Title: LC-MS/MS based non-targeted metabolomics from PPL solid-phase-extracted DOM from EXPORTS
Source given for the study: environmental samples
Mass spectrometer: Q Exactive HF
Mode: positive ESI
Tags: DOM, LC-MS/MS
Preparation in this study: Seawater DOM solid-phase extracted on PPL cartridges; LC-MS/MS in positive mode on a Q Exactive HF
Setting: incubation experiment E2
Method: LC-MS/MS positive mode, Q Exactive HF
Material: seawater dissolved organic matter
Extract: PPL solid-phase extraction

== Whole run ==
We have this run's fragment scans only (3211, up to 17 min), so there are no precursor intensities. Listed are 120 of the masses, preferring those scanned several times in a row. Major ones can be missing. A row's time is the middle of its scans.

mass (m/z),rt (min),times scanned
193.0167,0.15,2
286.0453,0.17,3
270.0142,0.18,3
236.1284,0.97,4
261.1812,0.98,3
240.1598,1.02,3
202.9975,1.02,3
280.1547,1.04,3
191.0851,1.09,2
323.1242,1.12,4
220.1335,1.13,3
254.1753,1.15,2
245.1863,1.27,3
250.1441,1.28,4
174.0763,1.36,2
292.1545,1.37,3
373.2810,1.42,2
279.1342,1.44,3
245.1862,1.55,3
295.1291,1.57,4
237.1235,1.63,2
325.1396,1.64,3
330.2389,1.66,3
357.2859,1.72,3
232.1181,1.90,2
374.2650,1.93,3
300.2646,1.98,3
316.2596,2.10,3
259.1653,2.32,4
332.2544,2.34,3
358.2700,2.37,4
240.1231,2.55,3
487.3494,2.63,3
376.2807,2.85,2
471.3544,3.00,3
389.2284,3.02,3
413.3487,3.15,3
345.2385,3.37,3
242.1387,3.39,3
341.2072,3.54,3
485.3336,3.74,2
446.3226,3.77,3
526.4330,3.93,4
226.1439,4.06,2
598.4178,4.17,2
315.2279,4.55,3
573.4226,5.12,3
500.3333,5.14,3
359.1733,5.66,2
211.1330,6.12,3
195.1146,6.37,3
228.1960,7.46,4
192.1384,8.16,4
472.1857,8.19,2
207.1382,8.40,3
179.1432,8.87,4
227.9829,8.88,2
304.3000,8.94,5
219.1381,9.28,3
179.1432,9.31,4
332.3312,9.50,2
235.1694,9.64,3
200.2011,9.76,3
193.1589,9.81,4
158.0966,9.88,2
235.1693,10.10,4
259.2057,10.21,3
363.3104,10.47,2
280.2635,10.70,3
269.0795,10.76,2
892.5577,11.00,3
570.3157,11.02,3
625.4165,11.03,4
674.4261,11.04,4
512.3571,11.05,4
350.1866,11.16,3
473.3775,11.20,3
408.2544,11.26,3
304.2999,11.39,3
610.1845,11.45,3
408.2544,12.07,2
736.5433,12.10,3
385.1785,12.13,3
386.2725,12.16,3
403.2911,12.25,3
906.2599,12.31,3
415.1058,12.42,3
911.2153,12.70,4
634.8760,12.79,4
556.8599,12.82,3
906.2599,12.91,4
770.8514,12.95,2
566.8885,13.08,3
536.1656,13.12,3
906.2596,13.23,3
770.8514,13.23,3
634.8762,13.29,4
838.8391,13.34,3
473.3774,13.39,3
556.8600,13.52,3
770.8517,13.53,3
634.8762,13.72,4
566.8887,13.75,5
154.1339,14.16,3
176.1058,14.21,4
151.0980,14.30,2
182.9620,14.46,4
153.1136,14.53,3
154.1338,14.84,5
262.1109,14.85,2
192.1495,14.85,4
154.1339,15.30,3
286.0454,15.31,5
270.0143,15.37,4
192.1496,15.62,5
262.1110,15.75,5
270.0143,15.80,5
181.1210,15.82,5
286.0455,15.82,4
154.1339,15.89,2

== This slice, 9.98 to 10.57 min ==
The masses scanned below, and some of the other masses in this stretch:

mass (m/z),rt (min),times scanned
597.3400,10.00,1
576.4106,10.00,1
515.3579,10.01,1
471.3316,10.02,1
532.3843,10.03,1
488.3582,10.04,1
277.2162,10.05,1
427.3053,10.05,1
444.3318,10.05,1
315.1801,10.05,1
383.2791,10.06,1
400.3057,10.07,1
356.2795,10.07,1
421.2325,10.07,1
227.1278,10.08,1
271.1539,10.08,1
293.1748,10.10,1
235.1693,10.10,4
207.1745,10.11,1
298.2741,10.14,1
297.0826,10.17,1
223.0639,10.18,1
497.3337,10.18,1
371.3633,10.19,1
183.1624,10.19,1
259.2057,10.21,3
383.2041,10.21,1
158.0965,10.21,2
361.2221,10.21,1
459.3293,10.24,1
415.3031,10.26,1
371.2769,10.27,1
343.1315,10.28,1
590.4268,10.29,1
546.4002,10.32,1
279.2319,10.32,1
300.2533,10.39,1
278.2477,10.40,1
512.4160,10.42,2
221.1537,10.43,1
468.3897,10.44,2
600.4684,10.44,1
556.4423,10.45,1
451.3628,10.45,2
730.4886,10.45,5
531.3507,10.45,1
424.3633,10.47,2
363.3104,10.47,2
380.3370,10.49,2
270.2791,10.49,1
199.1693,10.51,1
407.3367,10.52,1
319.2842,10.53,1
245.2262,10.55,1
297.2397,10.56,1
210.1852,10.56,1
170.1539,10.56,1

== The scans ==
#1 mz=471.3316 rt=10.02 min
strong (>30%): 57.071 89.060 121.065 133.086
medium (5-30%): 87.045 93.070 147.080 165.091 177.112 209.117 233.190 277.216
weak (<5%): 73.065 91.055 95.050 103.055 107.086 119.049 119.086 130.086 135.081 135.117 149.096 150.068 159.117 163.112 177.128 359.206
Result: Likely CC(C)(C)CC(C)(C)c1ccc(OCCOCCOCCOCCOCCOCCO)cc1 (C26H46O7, [M+H]+). Likely class: Benzene and substituted derivatives.
Ranked candidates for C26H46O7 [M+H]+: 0.77 CC(C)(C)CC(C)(C)c1ccc(OCCOCCOCCOCCOCCOCCO)cc1; 0.23 none of these
Fragment ions: 57.071: C4H9+ (*C(C)(C)C); 87.045: C4H7O2+; 93.070: C7H9+; 121.065: C8H9O+; 147.080: C10H11O+; 149.096: C10H13O+; 165.091: C10H13O2+; 209.117: C12H17O3+; 233.190: C16H25O+ (*CCOc1ccc(C(C)(C)CC(C)(C)C)cc1)

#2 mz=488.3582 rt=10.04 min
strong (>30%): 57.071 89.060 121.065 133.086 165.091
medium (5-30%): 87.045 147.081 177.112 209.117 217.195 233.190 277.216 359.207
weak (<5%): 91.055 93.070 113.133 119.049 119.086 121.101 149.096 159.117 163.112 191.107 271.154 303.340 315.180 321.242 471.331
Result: Elutes with scan 1, and together they fit one molecule, C26H46O7, as [M+H]+ there and [M+NH4]+ here. So this ion is probably C26H50NO7+.
Fragment ions: 57.071: C4H9+; 87.045: C4H7O2+; 93.070: C7H9+; 121.065: C8H9O+; 147.081: C10H11O+; 165.091: C10H13O2+; 209.117: C12H17O3+; 217.195: C16H25+; 233.190: C16H25O+; 359.207: C18H31O7+

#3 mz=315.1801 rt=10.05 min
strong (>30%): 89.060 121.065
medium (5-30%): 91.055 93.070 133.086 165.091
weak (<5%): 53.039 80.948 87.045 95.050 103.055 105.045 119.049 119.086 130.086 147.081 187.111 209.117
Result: Composition C16H27O6+; not identified further. Likely class: Phenol ethers. Possibly formed in the source.
Fragment ions: 89.060: C4H9O2+; 91.055: C7H7+; 93.070: C7H9+; 103.055: C8H7+; 121.065: C8H9O+; 133.086: C6H13O3+; 147.081: C10H11O+; 165.091: C10H13O2+

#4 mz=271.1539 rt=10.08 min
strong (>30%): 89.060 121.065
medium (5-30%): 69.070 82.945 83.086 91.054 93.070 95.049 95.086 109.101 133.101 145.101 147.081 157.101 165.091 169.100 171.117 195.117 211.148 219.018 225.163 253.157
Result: Composition C14H23O5+; not identified further. Likely class: Phenol ethers. Possibly formed in the source.
Fragment ions: 69.070: C5H9+; 83.086: C6H11+; 89.060: C4H9O2+; 91.054: C7H7+; 93.070: C7H9+; 95.049: C6H7O+; 95.086: C7H11+; 109.101: C8H13+; 121.065: C8H9O+; 133.101: C10H13+; 147.081: C10H11O+; 157.101: C12H13+; 165.091: C10H13O2+; 171.117: C13H15+

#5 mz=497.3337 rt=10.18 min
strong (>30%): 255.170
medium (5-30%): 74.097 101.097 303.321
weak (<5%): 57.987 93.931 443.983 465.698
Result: Small ions: 101.097 C6H13O+, 74.097 C4H12N+. No confident formula. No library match.

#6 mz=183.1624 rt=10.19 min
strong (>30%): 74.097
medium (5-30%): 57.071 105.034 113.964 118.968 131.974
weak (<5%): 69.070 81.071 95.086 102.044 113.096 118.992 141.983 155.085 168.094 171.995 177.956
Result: Small ions: 74.097 C4H12N+. No confident formula. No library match.

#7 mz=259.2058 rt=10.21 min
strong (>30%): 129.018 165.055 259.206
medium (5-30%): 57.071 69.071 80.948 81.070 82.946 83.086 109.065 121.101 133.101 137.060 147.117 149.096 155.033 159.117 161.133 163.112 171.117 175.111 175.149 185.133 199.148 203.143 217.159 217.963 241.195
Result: Tentative composition C18H27O+. Much of the strong signal is not assigned to this ion.

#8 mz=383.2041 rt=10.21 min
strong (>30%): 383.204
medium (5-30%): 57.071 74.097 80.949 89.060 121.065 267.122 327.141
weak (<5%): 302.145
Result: [M+Na]+ of C18H32O7; best candidate, uncertain: Tributyl citrate, CCCCOC(=O)CC(O)(CC(=O)OCCCC)C(=O)OCCCC.
Ranked candidates for C18H32O7 [M+Na]+: 0.64 Tributyl citrate, CCCCOC(=O)CC(O)(CC(=O)OCCCC)C(=O)OCCCC; 0.06 tris(2-methylpropyl) 2-hydroxypropane-1,2,3-tricarboxylate, CC(C)COC(=O)CC(O)(CC(=O)OCC(C)C)C(=O)OCC(C)C; 0.30 none of these
Fragment ions: 57.071: C4H9+; 89.060: C4H9O2+; 121.065: C8H9O+; 267.122: C12H20NaO5+; 327.141: C14H24NaO7+ (C4H8 lost); 383.204: C18H32NaO7+ (precursor)

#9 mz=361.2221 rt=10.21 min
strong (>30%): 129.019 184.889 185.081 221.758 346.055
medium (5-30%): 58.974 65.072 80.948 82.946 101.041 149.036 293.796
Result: Comes out with scan 8, and the two masses fit one molecule, C18H32O7, as [M+Na]+ there and [M+H]+ here. Tributyl citrate, CCCCOC(=O)CC(O)(CC(=O)OCCCC)C(=O)OCCCC or a close isomer (C18H32O7, [M+H]+).

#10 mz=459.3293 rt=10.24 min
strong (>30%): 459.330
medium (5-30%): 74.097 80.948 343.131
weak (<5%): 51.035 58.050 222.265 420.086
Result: Tentative composition C23H48NaO7+. This ion alone may not settle the call.

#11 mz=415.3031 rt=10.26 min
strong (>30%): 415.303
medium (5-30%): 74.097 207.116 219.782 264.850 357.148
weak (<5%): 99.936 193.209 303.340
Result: Composition C21H44NaO6+; not identified further. This ion alone may not settle the call.

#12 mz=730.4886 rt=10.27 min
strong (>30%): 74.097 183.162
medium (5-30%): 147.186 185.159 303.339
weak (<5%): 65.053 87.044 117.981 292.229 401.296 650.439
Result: Formula candidates: C42H68NO9+, score 0.51. If right, neutral C42H67NO9, [M+H]+. If C42H68NO9+: peaks explained: 292.229 C18H30NO2+, 74.097 C4H12N+. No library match.

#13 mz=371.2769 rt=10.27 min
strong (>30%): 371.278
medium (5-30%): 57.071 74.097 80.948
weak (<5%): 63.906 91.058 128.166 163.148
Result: Tentative composition C19H40NaO5+. This ion alone may not settle the call.

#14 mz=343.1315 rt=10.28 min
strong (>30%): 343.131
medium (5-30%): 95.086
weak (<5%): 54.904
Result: Tentative composition C21H20NaO3+. This ion alone may not settle the call.
Fragment ions: 95.086: C7H11+; 343.131: C21H20NaO3+ (precursor)

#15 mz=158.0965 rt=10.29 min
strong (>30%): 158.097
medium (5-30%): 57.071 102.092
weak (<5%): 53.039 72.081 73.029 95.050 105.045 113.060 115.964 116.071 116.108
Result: Small ions: 57.071 C4H9+. No confident formula. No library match.

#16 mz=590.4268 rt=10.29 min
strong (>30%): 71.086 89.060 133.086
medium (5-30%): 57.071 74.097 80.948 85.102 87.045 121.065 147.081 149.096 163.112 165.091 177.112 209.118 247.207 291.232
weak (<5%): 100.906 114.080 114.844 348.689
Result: Composition C31H60NO9+; not identified further. Likely class: Phenol ethers.
Fragment ions: 57.071: C4H9+; 71.086: C5H11+; 85.102: C6H13+; 87.045: C4H7O2+; 121.065: C8H9O+; 147.081: C10H11O+; 149.096: C10H13O+; 163.112: C11H15O+; 165.091: C10H13O2+; 209.118: C12H17O3+; 247.207: C17H27O+; 291.232: C19H31O2+

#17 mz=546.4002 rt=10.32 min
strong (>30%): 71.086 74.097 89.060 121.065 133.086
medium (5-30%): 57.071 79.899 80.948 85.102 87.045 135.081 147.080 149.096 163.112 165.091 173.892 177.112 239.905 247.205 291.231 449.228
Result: Composition C29H56NO8+; not identified further.
Fragment ions: 57.071: C4H9+; 71.086: C5H11+; 85.102: C6H13+; 87.045: C4H7O2+; 121.065: C8H9O+; 135.081: C9H11O+; 147.080: C10H11O+; 149.096: C10H13O+; 163.112: C11H15O+; 165.091: C10H13O2+

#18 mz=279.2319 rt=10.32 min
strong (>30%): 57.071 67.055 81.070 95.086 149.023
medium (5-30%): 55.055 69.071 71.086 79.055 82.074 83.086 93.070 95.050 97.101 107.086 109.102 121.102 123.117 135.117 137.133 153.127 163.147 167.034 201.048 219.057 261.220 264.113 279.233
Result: Composition C18H31O2+; not identified further. Likely class: Fatty Acyls.
Fragment ions: 55.055: C4H7+; 57.071: C4H9+; 67.055: C5H7+; 69.071: C5H9+; 71.086: C5H11+; 79.055: C6H7+; 81.070: C6H9+; 83.086: C6H11+; 93.070: C7H9+; 95.050: C6H7O+; 95.086: C7H11+; 97.101: C7H13+; 107.086: C8H11+; 109.102: C8H13+; 121.102: C9H13+; 123.117: C9H15+; 135.117: C10H15+; 137.133: C10H17+; 153.127: C10H17O+; 279.233: C18H31O2+ (precursor)

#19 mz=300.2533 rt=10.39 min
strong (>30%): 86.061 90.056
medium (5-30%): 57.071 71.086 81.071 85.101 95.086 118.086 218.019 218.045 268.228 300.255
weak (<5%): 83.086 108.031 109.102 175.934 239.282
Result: Tentatively Gly-C15:0, CCCCCCCCCCCCCCC(=O)NCC(=O)O or a related isomer (C17H33NO3, [M+H]+).
Fragment ions: 57.071: C4H9+; 71.086: C5H11+; 81.071: C6H9+; 83.086: C6H11+; 85.101: C6H13+; 86.061: C4H8NO+; 90.056: C3H8NO2+; 95.086: C7H11+; 109.102: C8H13+; 118.086: C5H12NO2+; 268.228: C16H30NO2+ (CH4O lost); 300.255: C17H34NO3+ (precursor)

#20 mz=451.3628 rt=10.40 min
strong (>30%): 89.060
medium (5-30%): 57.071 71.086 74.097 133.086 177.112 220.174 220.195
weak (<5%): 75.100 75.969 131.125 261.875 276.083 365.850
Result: Tentatively Hexaethylene glycol monododecyl ether, CCCCCCCCCCCCOCCOCCOCCOCCOCCOCCO or a related isomer (C24H50O7, [M+H]+). Likely class: Organooxygen compounds. A better scan would help confirm this.
Fragment ions: 57.071: C4H9+; 71.086: C5H11+

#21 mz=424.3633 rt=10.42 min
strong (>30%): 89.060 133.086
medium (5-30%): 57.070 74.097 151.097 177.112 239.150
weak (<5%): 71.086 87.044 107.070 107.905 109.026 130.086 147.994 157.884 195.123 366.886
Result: [M+NH4]+ of C22H46O6; probably Laureth-5, CCCCCCCCCCCCOCCOCCOCCOCCOCCO or a near isomer. Likely class: Organooxygen compounds.
Ranked candidates for C22H46O6 [M+NH4]+: 0.48 Laureth-5, CCCCCCCCCCCCOCCOCCOCCOCCOCCO; 0.17 CCCCCCCCCCC(C)OCCOCCOCCOCCOCCO; 0.09 CCCCCCCCCC(CC)OCCOCCOCCOCCOCCO; 0.04 CCCCCCCC(CCCC)OCCOCCOCCOCCOCCO; 0.22 none of these
Fragment ions: 57.070: C4H9+; 151.097: C6H15O4+; 239.150: C10H23O6+

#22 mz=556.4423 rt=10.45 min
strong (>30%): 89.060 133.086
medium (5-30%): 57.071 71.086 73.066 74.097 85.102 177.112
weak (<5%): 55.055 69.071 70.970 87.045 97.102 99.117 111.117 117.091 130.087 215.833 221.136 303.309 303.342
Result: [M+NH4]+ of C28H58O9; probably Octaethylene glycol monododecyl ether, CCCCCCCCCCCCOCCOCCOCCOCCOCCOCCOCCOCCO or a near isomer. Likely class: Organooxygen compounds.
Fragment ions: 57.071: C4H9+; 71.086: C5H11+; 73.066: C4H9O+; 85.102: C6H13+; 87.045: C4H7O2+; 89.060: C4H9O2+; 133.086: C6H13O3+; 177.112: C8H17O4+

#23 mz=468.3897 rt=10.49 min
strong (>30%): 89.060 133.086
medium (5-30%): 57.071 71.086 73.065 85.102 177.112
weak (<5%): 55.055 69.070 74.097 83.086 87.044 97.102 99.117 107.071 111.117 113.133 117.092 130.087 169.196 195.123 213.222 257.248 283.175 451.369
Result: Comes out with scan 20, and the two masses fit one molecule, C24H50O7, as [M+H]+ there and [M+NH4]+ here. Tentatively Hexaethylene glycol monododecyl ether, CCCCCCCCCCCCOCCOCCOCCOCCOCCOCCO or a related isomer (C24H50O7, [M+NH4]+).
Fragment ions: 57.071: C4H9+; 71.086: C5H11+; 73.065: C4H9O+; 85.102: C6H13+

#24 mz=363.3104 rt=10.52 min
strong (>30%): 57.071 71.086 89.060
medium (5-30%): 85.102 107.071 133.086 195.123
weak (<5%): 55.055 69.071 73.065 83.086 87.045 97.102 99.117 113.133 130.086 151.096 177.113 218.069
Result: [M+H]+, C20H42O5, CCCCCCCCCCCCOCCOCCOCCOCCO, 3,6,9,12-Tetraoxatetracosan-1-ol [level 2] Branching and double-bond position are not determined by this spectrum.
Fragment ions: 55.055: C4H7+; 57.071: C4H9+; 69.071: C5H9+; 71.086: C5H11+; 73.065: C4H9O+; 83.086: C6H11+; 85.102: C6H13+; 87.045: C4H7O2+; 97.102: C7H13+; 99.117: C7H15+; 107.071: C4H11O3+; 113.133: C8H17+; 151.096: C6H15O4+; 195.123: C8H19O5+

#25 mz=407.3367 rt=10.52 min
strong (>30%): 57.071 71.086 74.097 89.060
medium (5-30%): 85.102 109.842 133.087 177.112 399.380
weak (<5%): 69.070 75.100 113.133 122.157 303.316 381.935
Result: Elutes with scan 21, and the two masses fit one molecule, C22H46O6, as [M+NH4]+ there and [M+H]+ here. [M+H]+ of C22H46O6; probably Laureth-5, CCCCCCCCCCCCOCCOCCOCCOCCOCCO or a near isomer. Likely class: Organooxygen compounds.
Fragment ions: 57.071: C4H9+; 69.070: C5H9+; 71.086: C5H11+; 85.102: C6H13+; 113.133: C8H17+

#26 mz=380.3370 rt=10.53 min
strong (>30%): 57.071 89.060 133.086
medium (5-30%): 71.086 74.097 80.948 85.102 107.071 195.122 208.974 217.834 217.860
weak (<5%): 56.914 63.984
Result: Comes out with scan 24, and the two masses fit one molecule, C20H42O5, as [M+H]+ there and [M+NH4]+ here. [M+NH4]+ of C20H42O5; probably 3,6,9,12-Tetraoxatetracosan-1-ol, CCCCCCCCCCCCOCCOCCOCCOCCO or a near isomer. Likely class: Organooxygen compounds.
Fragment ions: 57.071: C4H9+; 71.086: C5H11+; 85.102: C6H13+; 107.071: C4H11O3+

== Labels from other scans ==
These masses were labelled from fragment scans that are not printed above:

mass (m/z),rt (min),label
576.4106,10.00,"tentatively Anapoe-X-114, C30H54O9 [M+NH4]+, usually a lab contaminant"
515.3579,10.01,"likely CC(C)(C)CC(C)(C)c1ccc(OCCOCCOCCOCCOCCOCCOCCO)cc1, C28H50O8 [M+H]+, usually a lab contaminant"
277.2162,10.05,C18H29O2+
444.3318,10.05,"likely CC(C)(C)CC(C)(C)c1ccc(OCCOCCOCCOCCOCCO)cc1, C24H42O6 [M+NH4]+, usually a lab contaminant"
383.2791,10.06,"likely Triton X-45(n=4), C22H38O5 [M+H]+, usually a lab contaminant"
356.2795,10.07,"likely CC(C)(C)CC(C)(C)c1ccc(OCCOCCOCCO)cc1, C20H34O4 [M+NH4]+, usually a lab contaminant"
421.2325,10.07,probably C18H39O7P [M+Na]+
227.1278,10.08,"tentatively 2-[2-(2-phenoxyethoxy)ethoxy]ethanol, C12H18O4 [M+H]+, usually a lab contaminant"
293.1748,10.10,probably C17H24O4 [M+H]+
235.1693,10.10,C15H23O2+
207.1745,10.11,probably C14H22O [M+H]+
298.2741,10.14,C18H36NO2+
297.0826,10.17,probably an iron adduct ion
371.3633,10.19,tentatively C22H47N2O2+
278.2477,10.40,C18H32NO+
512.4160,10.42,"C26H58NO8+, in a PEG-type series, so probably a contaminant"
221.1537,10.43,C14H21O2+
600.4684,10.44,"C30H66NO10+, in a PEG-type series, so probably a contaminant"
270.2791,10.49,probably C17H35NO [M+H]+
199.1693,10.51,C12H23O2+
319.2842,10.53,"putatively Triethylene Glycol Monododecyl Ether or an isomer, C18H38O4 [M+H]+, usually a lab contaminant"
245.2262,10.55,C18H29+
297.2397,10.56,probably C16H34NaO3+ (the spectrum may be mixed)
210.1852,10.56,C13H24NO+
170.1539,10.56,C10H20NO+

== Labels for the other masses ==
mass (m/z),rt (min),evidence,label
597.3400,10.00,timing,"probably [M+K]+ of the molecule that gives 576.4106 (tentatively Anapoe-X-114), usually a lab contaminant"
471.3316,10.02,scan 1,"likely CC(C)(C)CC(C)(C)c1ccc(OCCOCCOCCOCCOCCOCCO)cc1, C26H46O7 [M+H]+, usually a lab contaminant"
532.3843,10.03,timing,"probably [M+NH4]+ of the molecule that gives 515.3579 (C28H50O8), usually a lab contaminant"
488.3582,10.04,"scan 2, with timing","probably [M+NH4]+ of the molecule that gives 471.3316 (C26H46O7), usually a lab contaminant"
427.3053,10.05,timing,"probably [M+H]+ of the molecule that gives 444.3318 (likely CC(C)(C)CC(C)(C)c1ccc(OCCOCCOCCOCCOCCO)cc1), usually a lab contaminant"
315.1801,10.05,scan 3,C16H27O6+
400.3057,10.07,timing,"probably [M+NH4]+ of the molecule that gives 383.2791 (likely Triton X-45(n=4)), usually a lab contaminant"
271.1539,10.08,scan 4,C14H23O5+
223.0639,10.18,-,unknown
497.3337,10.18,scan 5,unknown
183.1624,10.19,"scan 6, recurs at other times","unknown (perhaps background, or a peak's tail)"
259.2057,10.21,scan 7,tentatively C18H27O+ (the spectrum may be mixed)
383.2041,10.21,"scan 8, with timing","probably [M+Na]+ of the molecule that gives 361.2221 (likely Tributyl citrate or an isomer), usually a lab contaminant"
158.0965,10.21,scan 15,unknown
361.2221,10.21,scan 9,"likely Tributyl citrate or an isomer, C18H32O7 [M+H]+, usually a lab contaminant"
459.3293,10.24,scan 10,tentatively C23H48NaO7+
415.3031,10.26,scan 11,probably C21H44NaO6+
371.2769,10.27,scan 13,tentatively C19H40NaO5+
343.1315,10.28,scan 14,tentatively C21H20NaO3+
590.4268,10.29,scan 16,C31H60NO9+
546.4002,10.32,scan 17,C29H56NO8+
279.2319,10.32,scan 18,C18H31O2+
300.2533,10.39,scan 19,"tentatively Gly-C15:0 or an isomer, C17H33NO3 [M+H]+"
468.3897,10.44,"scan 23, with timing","probably [M+NH4]+ of the molecule that gives 451.3628 (tentatively Hexaethylene glycol monododecyl ether or an isomer), usually a lab contaminant"
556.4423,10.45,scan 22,"likely Octaethylene glycol monododecyl ether or an isomer, C28H58O9 [M+NH4]+, usually a lab contaminant"
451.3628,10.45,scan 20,"tentatively Hexaethylene glycol monododecyl ether or an isomer, C24H50O7 [M+H]+, usually a lab contaminant"
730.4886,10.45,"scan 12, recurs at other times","unknown (perhaps background, or a peak's tail)"
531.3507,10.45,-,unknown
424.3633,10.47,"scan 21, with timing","probably [M+NH4]+ of the molecule that gives 407.3367 (likely Laureth-5 or an isomer), usually a lab contaminant"
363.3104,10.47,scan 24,"putatively 3,6,9,12-Tetraoxatetracosan-1-ol or an isomer, C20H42O5 [M+H]+, usually a lab contaminant"
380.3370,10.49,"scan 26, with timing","probably [M+NH4]+ of the molecule that gives 363.3104 (putatively 3,6,9,12-Tetraoxatetracosan-1-ol or an isomer), usually a lab contaminant"
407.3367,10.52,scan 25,"likely Laureth-5 or an isomer, C22H46O6 [M+H]+, usually a lab contaminant"

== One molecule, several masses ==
- At 10.00 min, 2 masses probably come from one molecule, tentatively Anapoe-X-114 (C30H54O9), usually a lab contaminant: 576.4106 [M+NH4]+ and 597.3400 [M+K]+.
- At 10.01 min, 2 masses probably come from one molecule, likely CC(C)(C)CC(C)(C)c1ccc(OCCOCCOCCOCCOCCOCCOCCO)cc1 (C28H50O8), usually a lab contaminant: 515.3579 [M+H]+ and 532.3843 [M+NH4]+.
- At 10.02 min, 2 masses probably come from one molecule, likely CC(C)(C)CC(C)(C)c1ccc(OCCOCCOCCOCCOCCOCCO)cc1 (C26H46O7), usually a lab contaminant: 471.3316 [M+H]+ and 488.3582 [M+NH4]+.
- At 10.05 min, 2 masses probably come from one molecule, likely CC(C)(C)CC(C)(C)c1ccc(OCCOCCOCCOCCOCCO)cc1 (C24H42O6), usually a lab contaminant: 444.3318 [M+NH4]+ and 427.3053 [M+H]+.
- At 10.06 min, 2 masses probably come from one molecule, likely Triton X-45(n=4) (C22H38O5), usually a lab contaminant: 383.2791 [M+H]+ and 400.3057 [M+NH4]+.
- At 10.21 min, 2 masses probably come from one molecule, likely Tributyl citrate or an isomer (C18H32O7), usually a lab contaminant: 361.2221 [M+H]+ and 383.2041 [M+Na]+.
- At 10.45 min, 2 masses probably come from one molecule, tentatively Hexaethylene glycol monododecyl ether or an isomer (C24H50O7), usually a lab contaminant: 451.3628 [M+H]+ and 468.3897 [M+NH4]+.
- At 10.47 min, 2 masses probably come from one molecule, putatively 3,6,9,12-Tetraoxatetracosan-1-ol or an isomer (C20H42O5), usually a lab contaminant: 363.3104 [M+H]+ and 380.3370 [M+NH4]+.
- At 10.52 min, 2 masses probably come from one molecule, likely Laureth-5 or an isomer (C22H46O6), usually a lab contaminant: 407.3367 [M+H]+ and 424.3633 [M+NH4]+.